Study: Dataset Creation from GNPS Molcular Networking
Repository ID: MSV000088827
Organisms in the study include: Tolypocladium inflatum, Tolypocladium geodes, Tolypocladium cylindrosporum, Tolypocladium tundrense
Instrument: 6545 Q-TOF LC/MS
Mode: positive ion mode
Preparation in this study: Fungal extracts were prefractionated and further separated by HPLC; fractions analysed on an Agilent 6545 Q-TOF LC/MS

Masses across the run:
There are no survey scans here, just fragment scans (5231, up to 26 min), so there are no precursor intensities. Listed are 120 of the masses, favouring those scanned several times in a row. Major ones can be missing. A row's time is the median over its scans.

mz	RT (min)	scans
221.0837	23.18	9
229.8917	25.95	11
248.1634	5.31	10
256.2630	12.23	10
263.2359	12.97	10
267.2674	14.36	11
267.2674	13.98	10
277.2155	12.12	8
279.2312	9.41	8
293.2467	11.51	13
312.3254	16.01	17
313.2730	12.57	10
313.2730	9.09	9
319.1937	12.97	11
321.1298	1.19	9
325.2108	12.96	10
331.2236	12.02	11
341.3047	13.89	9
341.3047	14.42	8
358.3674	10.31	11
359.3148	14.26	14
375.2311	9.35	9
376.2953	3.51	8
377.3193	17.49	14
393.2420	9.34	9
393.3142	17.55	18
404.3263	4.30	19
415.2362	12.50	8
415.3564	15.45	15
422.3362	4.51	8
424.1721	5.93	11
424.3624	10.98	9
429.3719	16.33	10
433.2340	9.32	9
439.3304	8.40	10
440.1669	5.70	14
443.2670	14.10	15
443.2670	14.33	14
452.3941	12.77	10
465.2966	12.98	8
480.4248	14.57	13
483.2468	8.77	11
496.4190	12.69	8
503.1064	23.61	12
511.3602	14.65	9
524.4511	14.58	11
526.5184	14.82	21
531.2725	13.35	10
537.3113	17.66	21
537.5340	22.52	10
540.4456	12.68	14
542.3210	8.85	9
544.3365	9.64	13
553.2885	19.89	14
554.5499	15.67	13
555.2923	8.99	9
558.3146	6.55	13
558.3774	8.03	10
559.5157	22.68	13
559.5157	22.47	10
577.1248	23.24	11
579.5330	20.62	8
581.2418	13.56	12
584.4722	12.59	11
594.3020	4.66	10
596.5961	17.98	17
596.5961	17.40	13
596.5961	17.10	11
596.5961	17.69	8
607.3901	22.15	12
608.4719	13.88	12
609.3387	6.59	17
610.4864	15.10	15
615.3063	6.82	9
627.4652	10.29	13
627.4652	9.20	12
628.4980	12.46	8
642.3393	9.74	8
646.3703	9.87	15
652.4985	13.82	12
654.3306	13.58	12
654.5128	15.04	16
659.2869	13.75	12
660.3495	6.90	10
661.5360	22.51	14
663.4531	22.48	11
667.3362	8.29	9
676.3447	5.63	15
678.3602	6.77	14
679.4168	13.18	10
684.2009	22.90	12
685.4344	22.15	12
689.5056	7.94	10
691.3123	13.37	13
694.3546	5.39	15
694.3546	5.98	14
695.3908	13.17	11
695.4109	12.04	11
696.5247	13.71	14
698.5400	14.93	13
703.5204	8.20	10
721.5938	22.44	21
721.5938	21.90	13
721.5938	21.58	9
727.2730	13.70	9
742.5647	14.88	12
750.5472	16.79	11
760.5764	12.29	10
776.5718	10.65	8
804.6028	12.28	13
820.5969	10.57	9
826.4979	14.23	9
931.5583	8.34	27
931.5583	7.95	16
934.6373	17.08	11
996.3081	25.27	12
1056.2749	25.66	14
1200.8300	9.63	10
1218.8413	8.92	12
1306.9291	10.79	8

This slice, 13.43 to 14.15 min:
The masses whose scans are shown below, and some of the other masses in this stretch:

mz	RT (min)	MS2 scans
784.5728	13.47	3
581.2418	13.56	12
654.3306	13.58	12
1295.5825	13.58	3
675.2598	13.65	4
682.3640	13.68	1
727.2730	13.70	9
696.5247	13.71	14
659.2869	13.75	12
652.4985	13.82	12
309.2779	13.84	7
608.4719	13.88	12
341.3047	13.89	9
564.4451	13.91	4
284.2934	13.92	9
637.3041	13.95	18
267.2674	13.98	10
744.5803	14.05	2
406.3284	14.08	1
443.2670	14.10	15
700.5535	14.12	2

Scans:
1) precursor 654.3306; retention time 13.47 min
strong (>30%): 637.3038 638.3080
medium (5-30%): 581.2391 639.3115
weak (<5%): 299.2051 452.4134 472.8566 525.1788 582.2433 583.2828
Ion C33H54NO8P2+, likely [M+NH4]+ of C33H50O8P2; structure open. A better scan would help confirm this. Confidence 0.74.
Possible structures for C33H50O8P2 [M+NH4]+ (probability): 0.38 CC(C)(C)c1ccc(OP2(=O)OCC3(CO2)COP(=O)(Oc2ccc(C(C)(C)C)cc2C(C)(C)C)OC3)c(C(C)(C)C)c1; 0.62 not listed
Assigned peaks: 581.2391 = C29H43O8P2+ (C4H11N lost); 637.3038 = C33H51O8P2+ (NH3 lost)

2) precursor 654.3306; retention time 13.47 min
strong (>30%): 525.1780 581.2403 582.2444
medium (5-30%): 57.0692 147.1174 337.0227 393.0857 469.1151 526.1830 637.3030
Ion formula probably C33H54NO8P2+. A better scan would help confirm this. Confidence 0.73.
Possible structures for C33H50O8P2 [M+NH4]+ (probability): 0.29 CC(C)(C)c1ccc(OP2(=O)OCC3(CO2)COP(=O)(Oc2ccc(C(C)(C)C)cc2C(C)(C)C)OC3)c(C(C)(C)C)c1; 0.71 not listed
Assigned peaks: 57.0692 = C4H9+; 147.1174 = C11H15+; 337.0227 = C11H15O8P2+; 393.0857 = C15H23O8P2+; 469.1151 = C21H27O8P2+ (C12H27N lost); 525.1780 = C25H35O8P2+ (C8H19N lost); 581.2403 = C29H43O8P2+ (C4H11N lost); 637.3030 = C33H51O8P2+ (NH3 lost)

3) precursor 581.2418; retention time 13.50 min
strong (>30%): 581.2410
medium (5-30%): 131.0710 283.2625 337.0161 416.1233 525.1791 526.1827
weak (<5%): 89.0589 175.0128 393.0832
Mass differences fit C4H8 to 525.1791. Fragments with one fitting formula: 131.0710 C6H11O3+, 89.0589 C4H9O2+. Often a marker: 89.0589 (polyethylene glycol unit); isomers are possible. No formula scored well. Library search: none.

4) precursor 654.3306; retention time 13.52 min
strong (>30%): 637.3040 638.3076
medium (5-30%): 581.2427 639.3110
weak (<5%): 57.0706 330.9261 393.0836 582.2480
Ion C33H54NO8P2+, likely [M+NH4]+ of C33H50O8P2; structure open. A better scan would help confirm this. Confidence 0.74.
Possible structures for C33H50O8P2 [M+NH4]+ (probability): 0.38 CC(C)(C)c1ccc(OP2(=O)OCC3(CO2)COP(=O)(Oc2ccc(C(C)(C)C)cc2C(C)(C)C)OC3)c(C(C)(C)C)c1; 0.62 not listed
Assigned peaks: 581.2427 = C29H43O8P2+ (C4H11N lost); 637.3040 = C33H51O8P2+ (NH3 lost)

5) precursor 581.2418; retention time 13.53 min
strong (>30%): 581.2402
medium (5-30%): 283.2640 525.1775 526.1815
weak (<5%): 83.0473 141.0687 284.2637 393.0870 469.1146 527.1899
Mass differences fit C4H8 to 525.1775. No formula scored well. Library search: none.

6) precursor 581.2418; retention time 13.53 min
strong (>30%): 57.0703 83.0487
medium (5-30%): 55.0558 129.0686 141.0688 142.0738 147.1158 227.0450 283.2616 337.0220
Fragments with one fitting formula: 57.0703 C4H9+. No formula scored well. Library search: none.

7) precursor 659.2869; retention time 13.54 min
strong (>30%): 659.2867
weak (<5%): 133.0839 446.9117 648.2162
Ion formula probably C33H50NaO8P2+. Another ion of the same compound would help confirm this.

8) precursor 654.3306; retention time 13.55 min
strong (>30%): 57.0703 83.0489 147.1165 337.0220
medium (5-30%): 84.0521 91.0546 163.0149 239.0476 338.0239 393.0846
Ion C33H54NO8P2+, likely [M+NH4]+ of C33H50O8P2; structure open. Confidence 0.73.
Possible structures for C33H50O8P2 [M+NH4]+ (probability): 0.41 CC(C)(C)c1ccc(OP2(=O)OCC3(CO2)COP(=O)(Oc2ccc(C(C)(C)C)cc2C(C)(C)C)OC3)c(C(C)(C)C)c1; 0.59 not listed
Assigned peaks: 57.0703 = C4H9+; 83.0489 = C5H7O+; 91.0546 = C7H7+; 147.1165 = C11H15+; 163.0149 = C5H8O4P+; 337.0220 = C11H15O8P2+; 393.0846 = C15H23O8P2+

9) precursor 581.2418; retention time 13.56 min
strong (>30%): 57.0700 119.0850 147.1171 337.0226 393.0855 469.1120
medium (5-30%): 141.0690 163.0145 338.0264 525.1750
Fragments with one fitting formula: 147.1171 C11H15+, 141.0690 C11H9+, 119.0850 C9H11+, 57.0700 C4H9+. No formula scored well. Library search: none.

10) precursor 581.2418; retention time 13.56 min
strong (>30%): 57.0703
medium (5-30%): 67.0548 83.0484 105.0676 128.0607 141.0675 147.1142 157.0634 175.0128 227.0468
Fragments with one fitting formula: 67.0548 C5H7+, 57.0703 C4H9+. No formula scored well. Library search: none.

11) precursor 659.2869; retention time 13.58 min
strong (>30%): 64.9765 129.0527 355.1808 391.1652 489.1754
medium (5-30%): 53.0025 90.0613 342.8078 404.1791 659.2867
Ion C33H50NaO8P2+, likely [M+Na]+ of C33H50O8P2; structure open. Another ion of the same compound would help confirm this. Confidence 0.74.
Assigned peaks: 53.0025 = C3HO+; 129.0527 = C4H10NaO3+; 489.1754 = C20H36NaO8P2+ (C13H14 lost); 659.2867 = C33H50NaO8P2+ precursor

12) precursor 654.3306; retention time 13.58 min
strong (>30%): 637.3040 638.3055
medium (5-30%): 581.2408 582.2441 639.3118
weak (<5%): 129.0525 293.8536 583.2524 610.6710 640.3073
Ion C33H54NO8P2+, likely [M+NH4]+ of C33H50O8P2; structure open. A better scan would help confirm this. Confidence 0.74.
Possible structures for C33H50O8P2 [M+NH4]+ (probability): 0.38 CC(C)(C)c1ccc(OP2(=O)OCC3(CO2)COP(=O)(Oc2ccc(C(C)(C)C)cc2C(C)(C)C)OC3)c(C(C)(C)C)c1; 0.62 not listed
Assigned peaks: 581.2408 = C29H43O8P2+ (C4H11N lost); 637.3040 = C33H51O8P2+ (NH3 lost)

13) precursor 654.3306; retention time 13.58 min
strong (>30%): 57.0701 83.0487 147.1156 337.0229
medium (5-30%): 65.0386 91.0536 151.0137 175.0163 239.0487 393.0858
Ion C33H54NO8P2+, likely [M+NH4]+ of C33H50O8P2; structure open. Confidence 0.74.
Possible structures for C33H50O8P2 [M+NH4]+ (probability): 0.53 CC(C)(C)c1ccc(OP2(=O)OCC3(CO2)COP(=O)(Oc2ccc(C(C)(C)C)cc2C(C)(C)C)OC3)c(C(C)(C)C)c1; 0.47 not listed
Assigned peaks: 57.0701 = C4H9+; 65.0386 = C5H5+; 83.0487 = C5H7O+; 91.0536 = C7H7+; 147.1156 = C11H15+; 175.0163 = C6H8O4P+; 337.0229 = C11H15O8P2+; 393.0858 = C15H23O8P2+

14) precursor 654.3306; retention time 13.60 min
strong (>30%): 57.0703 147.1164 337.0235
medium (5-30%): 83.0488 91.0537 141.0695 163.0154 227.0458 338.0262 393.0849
Ion C33H54NO8P2+, likely [M+NH4]+ of C33H50O8P2; structure open. Confidence 0.74.
Possible structures for C33H50O8P2 [M+NH4]+ (probability): 0.41 CC(C)(C)c1ccc(OP2(=O)OCC3(CO2)COP(=O)(Oc2ccc(C(C)(C)C)cc2C(C)(C)C)OC3)c(C(C)(C)C)c1; 0.59 not listed
Assigned peaks: 57.0703 = C4H9+; 83.0488 = C5H7O+; 91.0537 = C7H7+; 141.0695 = C11H9+; 147.1164 = C11H15+; 163.0154 = C5H8O4P+; 227.0458 = C10H12O4P+; 393.0849 = C15H23O8P2+

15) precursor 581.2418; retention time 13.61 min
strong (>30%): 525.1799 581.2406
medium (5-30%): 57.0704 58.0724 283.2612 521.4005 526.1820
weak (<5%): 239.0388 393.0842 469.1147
Mass differences fit C4H8 to 525.1799. Fragments with one fitting formula: 57.0704 C4H9+. No formula scored well. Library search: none.

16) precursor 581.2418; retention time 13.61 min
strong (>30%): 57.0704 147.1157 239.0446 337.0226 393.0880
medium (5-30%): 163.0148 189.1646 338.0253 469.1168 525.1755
Fragments with one fitting formula: 57.0704 C4H9+. No formula scored well. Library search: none.

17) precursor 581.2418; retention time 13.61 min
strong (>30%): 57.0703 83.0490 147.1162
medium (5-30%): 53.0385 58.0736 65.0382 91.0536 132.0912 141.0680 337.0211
Fragments with one fitting formula: 147.1162 C11H15+, 91.0536 C7H7+, 65.0382 C5H5+, 57.0703 C4H9+, 53.0385 C4H5+. Often a marker: 91.0536 (benzyl or tropylium); isomers are possible. No formula scored well. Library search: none.

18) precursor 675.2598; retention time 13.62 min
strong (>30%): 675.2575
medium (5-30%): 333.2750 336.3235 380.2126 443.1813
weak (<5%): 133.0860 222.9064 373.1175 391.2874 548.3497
Appears at about the same time as scan 1, and together they fit one molecule, C33H50O8P2, as [M+NH4]+ there and [M+K]+ here. So this ion is probably C33H50KO8P2+.

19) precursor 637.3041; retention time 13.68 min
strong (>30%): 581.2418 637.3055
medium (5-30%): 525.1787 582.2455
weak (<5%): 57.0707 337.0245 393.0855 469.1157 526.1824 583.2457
[M+Na]+ of C37H43FN2O5; best candidate, uncertain: CC(C)c1c(C(=O)Nc2ccccc2)c(-c2ccccc2)c(-c2ccc(F)cc2)n1CCC(O)CC(O)CC(=O)OC(C)(C)C. A better scan would help confirm this. Confidence 0.66.
Possible structures for C37H43FN2O5 [M+Na]+ (probability): 0.66 CC(C)c1c(C(=O)Nc2ccccc2)c(-c2ccccc2)c(-c2ccc(F)cc2)n1CCC(O)CC(O)CC(=O)OC(C)(C)C; 0.34 not listed
Assigned peaks: 525.1787 = C29H27FN2NaO5+ (C8H16 lost); 581.2418 = C33H35FN2NaO5+ (C4H8 lost); 637.3055 = C37H43FN2NaO5+ precursor

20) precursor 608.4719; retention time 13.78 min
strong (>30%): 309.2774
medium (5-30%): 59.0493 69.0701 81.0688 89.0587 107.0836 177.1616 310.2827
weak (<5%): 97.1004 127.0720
Ion C32H66NO9+, likely [M+NH4]+ of C32H62O9; structure open. Confidence 0.95.
Possible structures for C32H62O9 [M+NH4]+ (probability): 0.17 CCCCCCCCC=CCCCCCCCC(=O)OCCOCCOCCOCCOCCOCCOCCO (in silico); 0.83 not listed
Assigned peaks: 59.0493 = C3H7O+; 69.0701 = C5H9+; 81.0688 = C6H9+; 97.1004 = C7H13+; 309.2774 = C20H37O2+

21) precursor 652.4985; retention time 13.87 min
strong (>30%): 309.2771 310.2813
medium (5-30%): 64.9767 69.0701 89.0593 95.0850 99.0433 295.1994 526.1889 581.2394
Tentatively CCCCCCCCC=CCCCCCCCC(=O)OCCOCCOCCOCCOCCOCCOCCOCCO or a related isomer (C34H66O10, [M+NH4]+). Confidence 0.55. Class: Fatty Acyls.
Assigned peaks: 69.0701 = C5H9+; 95.0850 = C7H11+; 99.0433 = C5H7O2+; 309.2771 = C20H37O2+

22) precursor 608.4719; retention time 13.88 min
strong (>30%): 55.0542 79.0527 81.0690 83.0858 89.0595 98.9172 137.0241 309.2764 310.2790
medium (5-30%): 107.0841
Ion formula C32H66NO9+; adduct and structure open. A better scan would help confirm this. Confidence 0.91.
Assigned peaks: 55.0542 = C4H7+; 81.0690 = C6H9+; 83.0858 = C6H11+; 137.0241 = C7H5O3+; 309.2764 = C20H37O2+

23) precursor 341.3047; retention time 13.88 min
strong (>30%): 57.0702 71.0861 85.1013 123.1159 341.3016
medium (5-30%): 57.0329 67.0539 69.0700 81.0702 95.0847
Likely the lipid MG 18:0 (C21H42O4, [M+H-H2O]+). Confidence 0.79.
Assigned peaks: 57.0329 = C3H5O+; 57.0702 = C4H9+; 67.0539 = C5H7+; 69.0700 = C5H9+; 71.0861 = C5H11+; 81.0702 = C6H9+; 85.1013 = C6H13+; 95.0847 = C7H11+; 123.1159 = C9H15+; 341.3016 = C21H41O3+ precursor

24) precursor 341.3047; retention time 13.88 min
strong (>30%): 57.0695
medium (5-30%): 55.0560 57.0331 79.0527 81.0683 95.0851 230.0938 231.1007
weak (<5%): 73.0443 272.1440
Ion formula C21H41O3+; adduct and structure open. A better scan would help confirm this. Confidence 0.96.
Assigned peaks: 57.0331 = C3H5O+; 57.0695 = C4H9+; 95.0851 = C7H11+

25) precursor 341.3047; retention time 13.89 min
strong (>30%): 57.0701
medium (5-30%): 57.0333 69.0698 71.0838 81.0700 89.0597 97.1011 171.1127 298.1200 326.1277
A weak lead: MG 18:0, C21H42O4, [M+H-H2O]+. Confidence 0.54.
Assigned peaks: 57.0333 = C3H5O+; 57.0701 = C4H9+; 69.0698 = C5H9+; 81.0700 = C6H9+; 97.1011 = C7H13+

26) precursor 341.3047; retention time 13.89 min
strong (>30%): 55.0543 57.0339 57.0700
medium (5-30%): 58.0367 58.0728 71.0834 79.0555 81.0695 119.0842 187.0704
Ion formula C21H41O3+; adduct and structure open. A better scan would help confirm this. Confidence 0.96.
Assigned peaks: 55.0543 = C4H7+; 57.0339 = C3H5O+; 57.0700 = C4H9+; 81.0695 = C6H9+

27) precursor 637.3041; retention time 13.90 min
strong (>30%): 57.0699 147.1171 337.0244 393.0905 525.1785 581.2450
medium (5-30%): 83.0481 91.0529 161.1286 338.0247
Fragments with one fitting formula: 147.1171 C11H15+, 57.0699 C4H9+. No formula scored well. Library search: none.

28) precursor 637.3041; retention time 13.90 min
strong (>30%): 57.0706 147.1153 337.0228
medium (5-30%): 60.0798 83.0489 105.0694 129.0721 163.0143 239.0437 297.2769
Tentatively Neomycin, NCC1OC(OC2C(CO)OC(OC3C(O)C(N)CC(N)C3OC3OC(CN)C(O)C(O)C3N)C2O)C(N)C(O)C1O or a related isomer (C23H46N6O13, [M+Na]+). Confidence 0.61.
Assigned peaks: 57.0706 = C4H9+; 60.0798 = C3H10N+; 83.0489 = C5H7O+; 105.0694 = C8H9+

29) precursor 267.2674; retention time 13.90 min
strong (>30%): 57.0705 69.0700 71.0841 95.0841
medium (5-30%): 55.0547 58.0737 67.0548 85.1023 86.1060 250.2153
Ion formula C18H35O+; adduct and structure open. A better scan would help confirm this. Confidence 0.93.
Possible structures for C18H34O [M+H]+ (probability): 0.17 octadecenal, CCCCCCCCC=CCCCCCCCC=O; 0.04 2-Tetradecylcyclobutanone, CCCCCCCCCCCCCCC1CCC1=O; 0.79 not listed
Assigned peaks: 55.0547 = C4H7+; 57.0705 = C4H9+; 67.0548 = C5H7+; 69.0700 = C5H9+ (C13H26O lost)

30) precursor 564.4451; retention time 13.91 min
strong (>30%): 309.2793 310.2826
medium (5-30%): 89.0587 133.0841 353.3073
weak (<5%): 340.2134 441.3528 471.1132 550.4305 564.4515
Ion formula probably C30H62NO8+. A better scan would help confirm this. Confidence 0.73.
Assigned peaks: 309.2793 = C20H37O2+; 564.4515 = C30H62NO8+ precursor

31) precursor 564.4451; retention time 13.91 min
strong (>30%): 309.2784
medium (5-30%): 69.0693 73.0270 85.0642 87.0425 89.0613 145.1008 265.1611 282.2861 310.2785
Ion formula probably C30H62NO8+. Confidence 0.75.
Possible structures for C30H58O8 [M+NH4]+ (probability): 0.12 CCCCCCCCC=CCCCCCCCC(=O)OCCOCCOCCOCCOCCOCCO; 0.88 not listed
Assigned peaks: 69.0693 = C5H9+; 85.0642 = C5H9O+; 145.1008 = C11H13+; 309.2784 = C20H37O2+

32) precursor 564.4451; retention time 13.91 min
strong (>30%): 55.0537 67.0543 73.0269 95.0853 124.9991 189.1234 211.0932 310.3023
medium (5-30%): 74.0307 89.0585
Ion formula probably C30H62NO8+. A better scan would help confirm this.

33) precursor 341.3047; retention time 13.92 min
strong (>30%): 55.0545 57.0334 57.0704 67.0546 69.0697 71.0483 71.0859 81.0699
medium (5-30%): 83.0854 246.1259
A weak lead: MG 18:0, C21H42O4, [M+H-H2O]+. Confidence 0.55.
Assigned peaks: 55.0545 = C4H7+; 57.0334 = C3H5O+; 57.0704 = C4H9+; 67.0546 = C5H7+; 69.0697 = C5H9+; 71.0483 = C4H7O+; 71.0859 = C5H11+; 81.0699 = C6H9+; 83.0854 = C6H11+

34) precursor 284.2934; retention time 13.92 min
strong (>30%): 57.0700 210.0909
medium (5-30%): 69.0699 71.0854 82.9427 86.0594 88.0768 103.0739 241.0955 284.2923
Ion C18H38NO+, likely [M+H]+ of C18H37NO; structure open. Confidence 0.87.
Assigned peaks: 57.0700 = C4H9+; 69.0699 = C5H9+; 71.0854 = C5H11+; 86.0594 = C4H8NO+ (C14H30 lost); 284.2923 = C18H38NO+ precursor

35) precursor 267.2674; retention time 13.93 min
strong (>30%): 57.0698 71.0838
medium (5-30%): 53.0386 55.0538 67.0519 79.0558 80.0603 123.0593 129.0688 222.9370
Ion C18H35O+, likely [M+H]+ of C18H34O; structure open. A better scan would help confirm this. Confidence 0.72.
Assigned peaks: 53.0386 = C4H5+; 55.0538 = C4H7+; 57.0698 = C4H9+

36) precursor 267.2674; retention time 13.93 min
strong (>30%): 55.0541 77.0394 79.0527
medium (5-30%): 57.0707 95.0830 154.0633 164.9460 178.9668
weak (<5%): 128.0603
Ion formula probably C18H35O+.

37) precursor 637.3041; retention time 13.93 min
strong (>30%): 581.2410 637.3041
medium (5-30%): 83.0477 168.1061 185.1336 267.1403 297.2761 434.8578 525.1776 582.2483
Ion formula probably C23H46N6NaO13+. A better scan would help confirm this. Confidence 0.87.
Assigned peaks: 267.1403 = C7H19N6O5+; 297.2761 = C15H33N6+; 525.1776 = C15H30N6NaO13+ (C8H16 lost); 581.2410 = C19H38N6NaO13+ (C4H8 lost); 637.3041 = C23H46N6NaO13+ precursor

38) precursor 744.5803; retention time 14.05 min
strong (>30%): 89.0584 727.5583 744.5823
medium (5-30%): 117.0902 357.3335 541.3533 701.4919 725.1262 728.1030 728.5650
Ion formula C38H82NO12+; adduct and structure open. A better scan would help confirm this.

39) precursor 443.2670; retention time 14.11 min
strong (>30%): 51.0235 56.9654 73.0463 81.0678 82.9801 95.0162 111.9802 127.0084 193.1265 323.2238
Fragments with one fitting formula: 51.0235 C4H3+. No formula scored well. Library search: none.

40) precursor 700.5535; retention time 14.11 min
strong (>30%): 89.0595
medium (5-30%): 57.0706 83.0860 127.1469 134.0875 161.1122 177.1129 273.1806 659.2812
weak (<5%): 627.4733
Ion C36H78NO11+, likely [M+NH4]+ of C36H74O11; structure open. Confidence 0.79.
Possible structures for C36H74O11 [M+NH4]+ (probability): 0.45 CCCCCCCCCCCCCCCCOCCOCCOCCOCCOCCOCCOCCOCCOCCOCCO; 0.55 not listed
Assigned peaks: 57.0706 = C4H9+; 83.0860 = C6H11+; 89.0595 = C4H9O2+; 177.1129 = C8H17O4+

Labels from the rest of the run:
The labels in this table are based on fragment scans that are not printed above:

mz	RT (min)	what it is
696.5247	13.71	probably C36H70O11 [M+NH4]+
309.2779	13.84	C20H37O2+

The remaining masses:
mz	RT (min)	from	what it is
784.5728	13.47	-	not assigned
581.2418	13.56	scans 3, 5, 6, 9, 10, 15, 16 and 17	not assigned
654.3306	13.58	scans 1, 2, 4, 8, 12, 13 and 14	probably C33H50O8P2 [M+NH4]+
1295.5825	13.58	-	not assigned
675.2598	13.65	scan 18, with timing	probably [M+K]+ of the molecule that gives 654.3306 (C33H50O8P2)
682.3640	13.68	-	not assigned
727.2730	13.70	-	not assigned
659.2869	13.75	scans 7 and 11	probably C33H50O8P2 [M+Na]+
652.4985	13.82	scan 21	tentatively CCCCCCCCC=CCCCCCCCC(=O)OCCOCCOCCOCCOCCOCCOCCOCCO or an isomer, C34H66O10 [M+NH4]+, usually a lab contaminant
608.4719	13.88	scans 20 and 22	probably C32H62O9 [M+NH4]+
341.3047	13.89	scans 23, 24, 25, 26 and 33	likely MG 18:0, C21H42O4 [M+H-H2O]+
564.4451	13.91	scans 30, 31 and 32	tentatively C30H62NO8+
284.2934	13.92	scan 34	probably C18H37NO [M+H]+
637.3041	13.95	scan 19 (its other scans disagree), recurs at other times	tentatively CC(C)c1c(C(=O)Nc2ccccc2)c(-c2ccccc2)c(-c2ccc(F)cc2)n1CCC(O)CC(O)CC(=O)OC(C)(C)C, C37H43FN2O5 [M+Na]+ (perhaps background, or a peak's tail)
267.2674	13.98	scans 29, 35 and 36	probably C18H34O [M+H]+
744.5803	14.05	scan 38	probably C38H82NO12+
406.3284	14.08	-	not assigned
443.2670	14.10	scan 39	not assigned
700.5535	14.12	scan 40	probably C36H74O11 [M+NH4]+

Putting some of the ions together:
- At 13.58 min, 2 masses probably come from one molecule, C33H50O8P2: 654.3306 [M+NH4]+ and 675.2598 [M+K]+.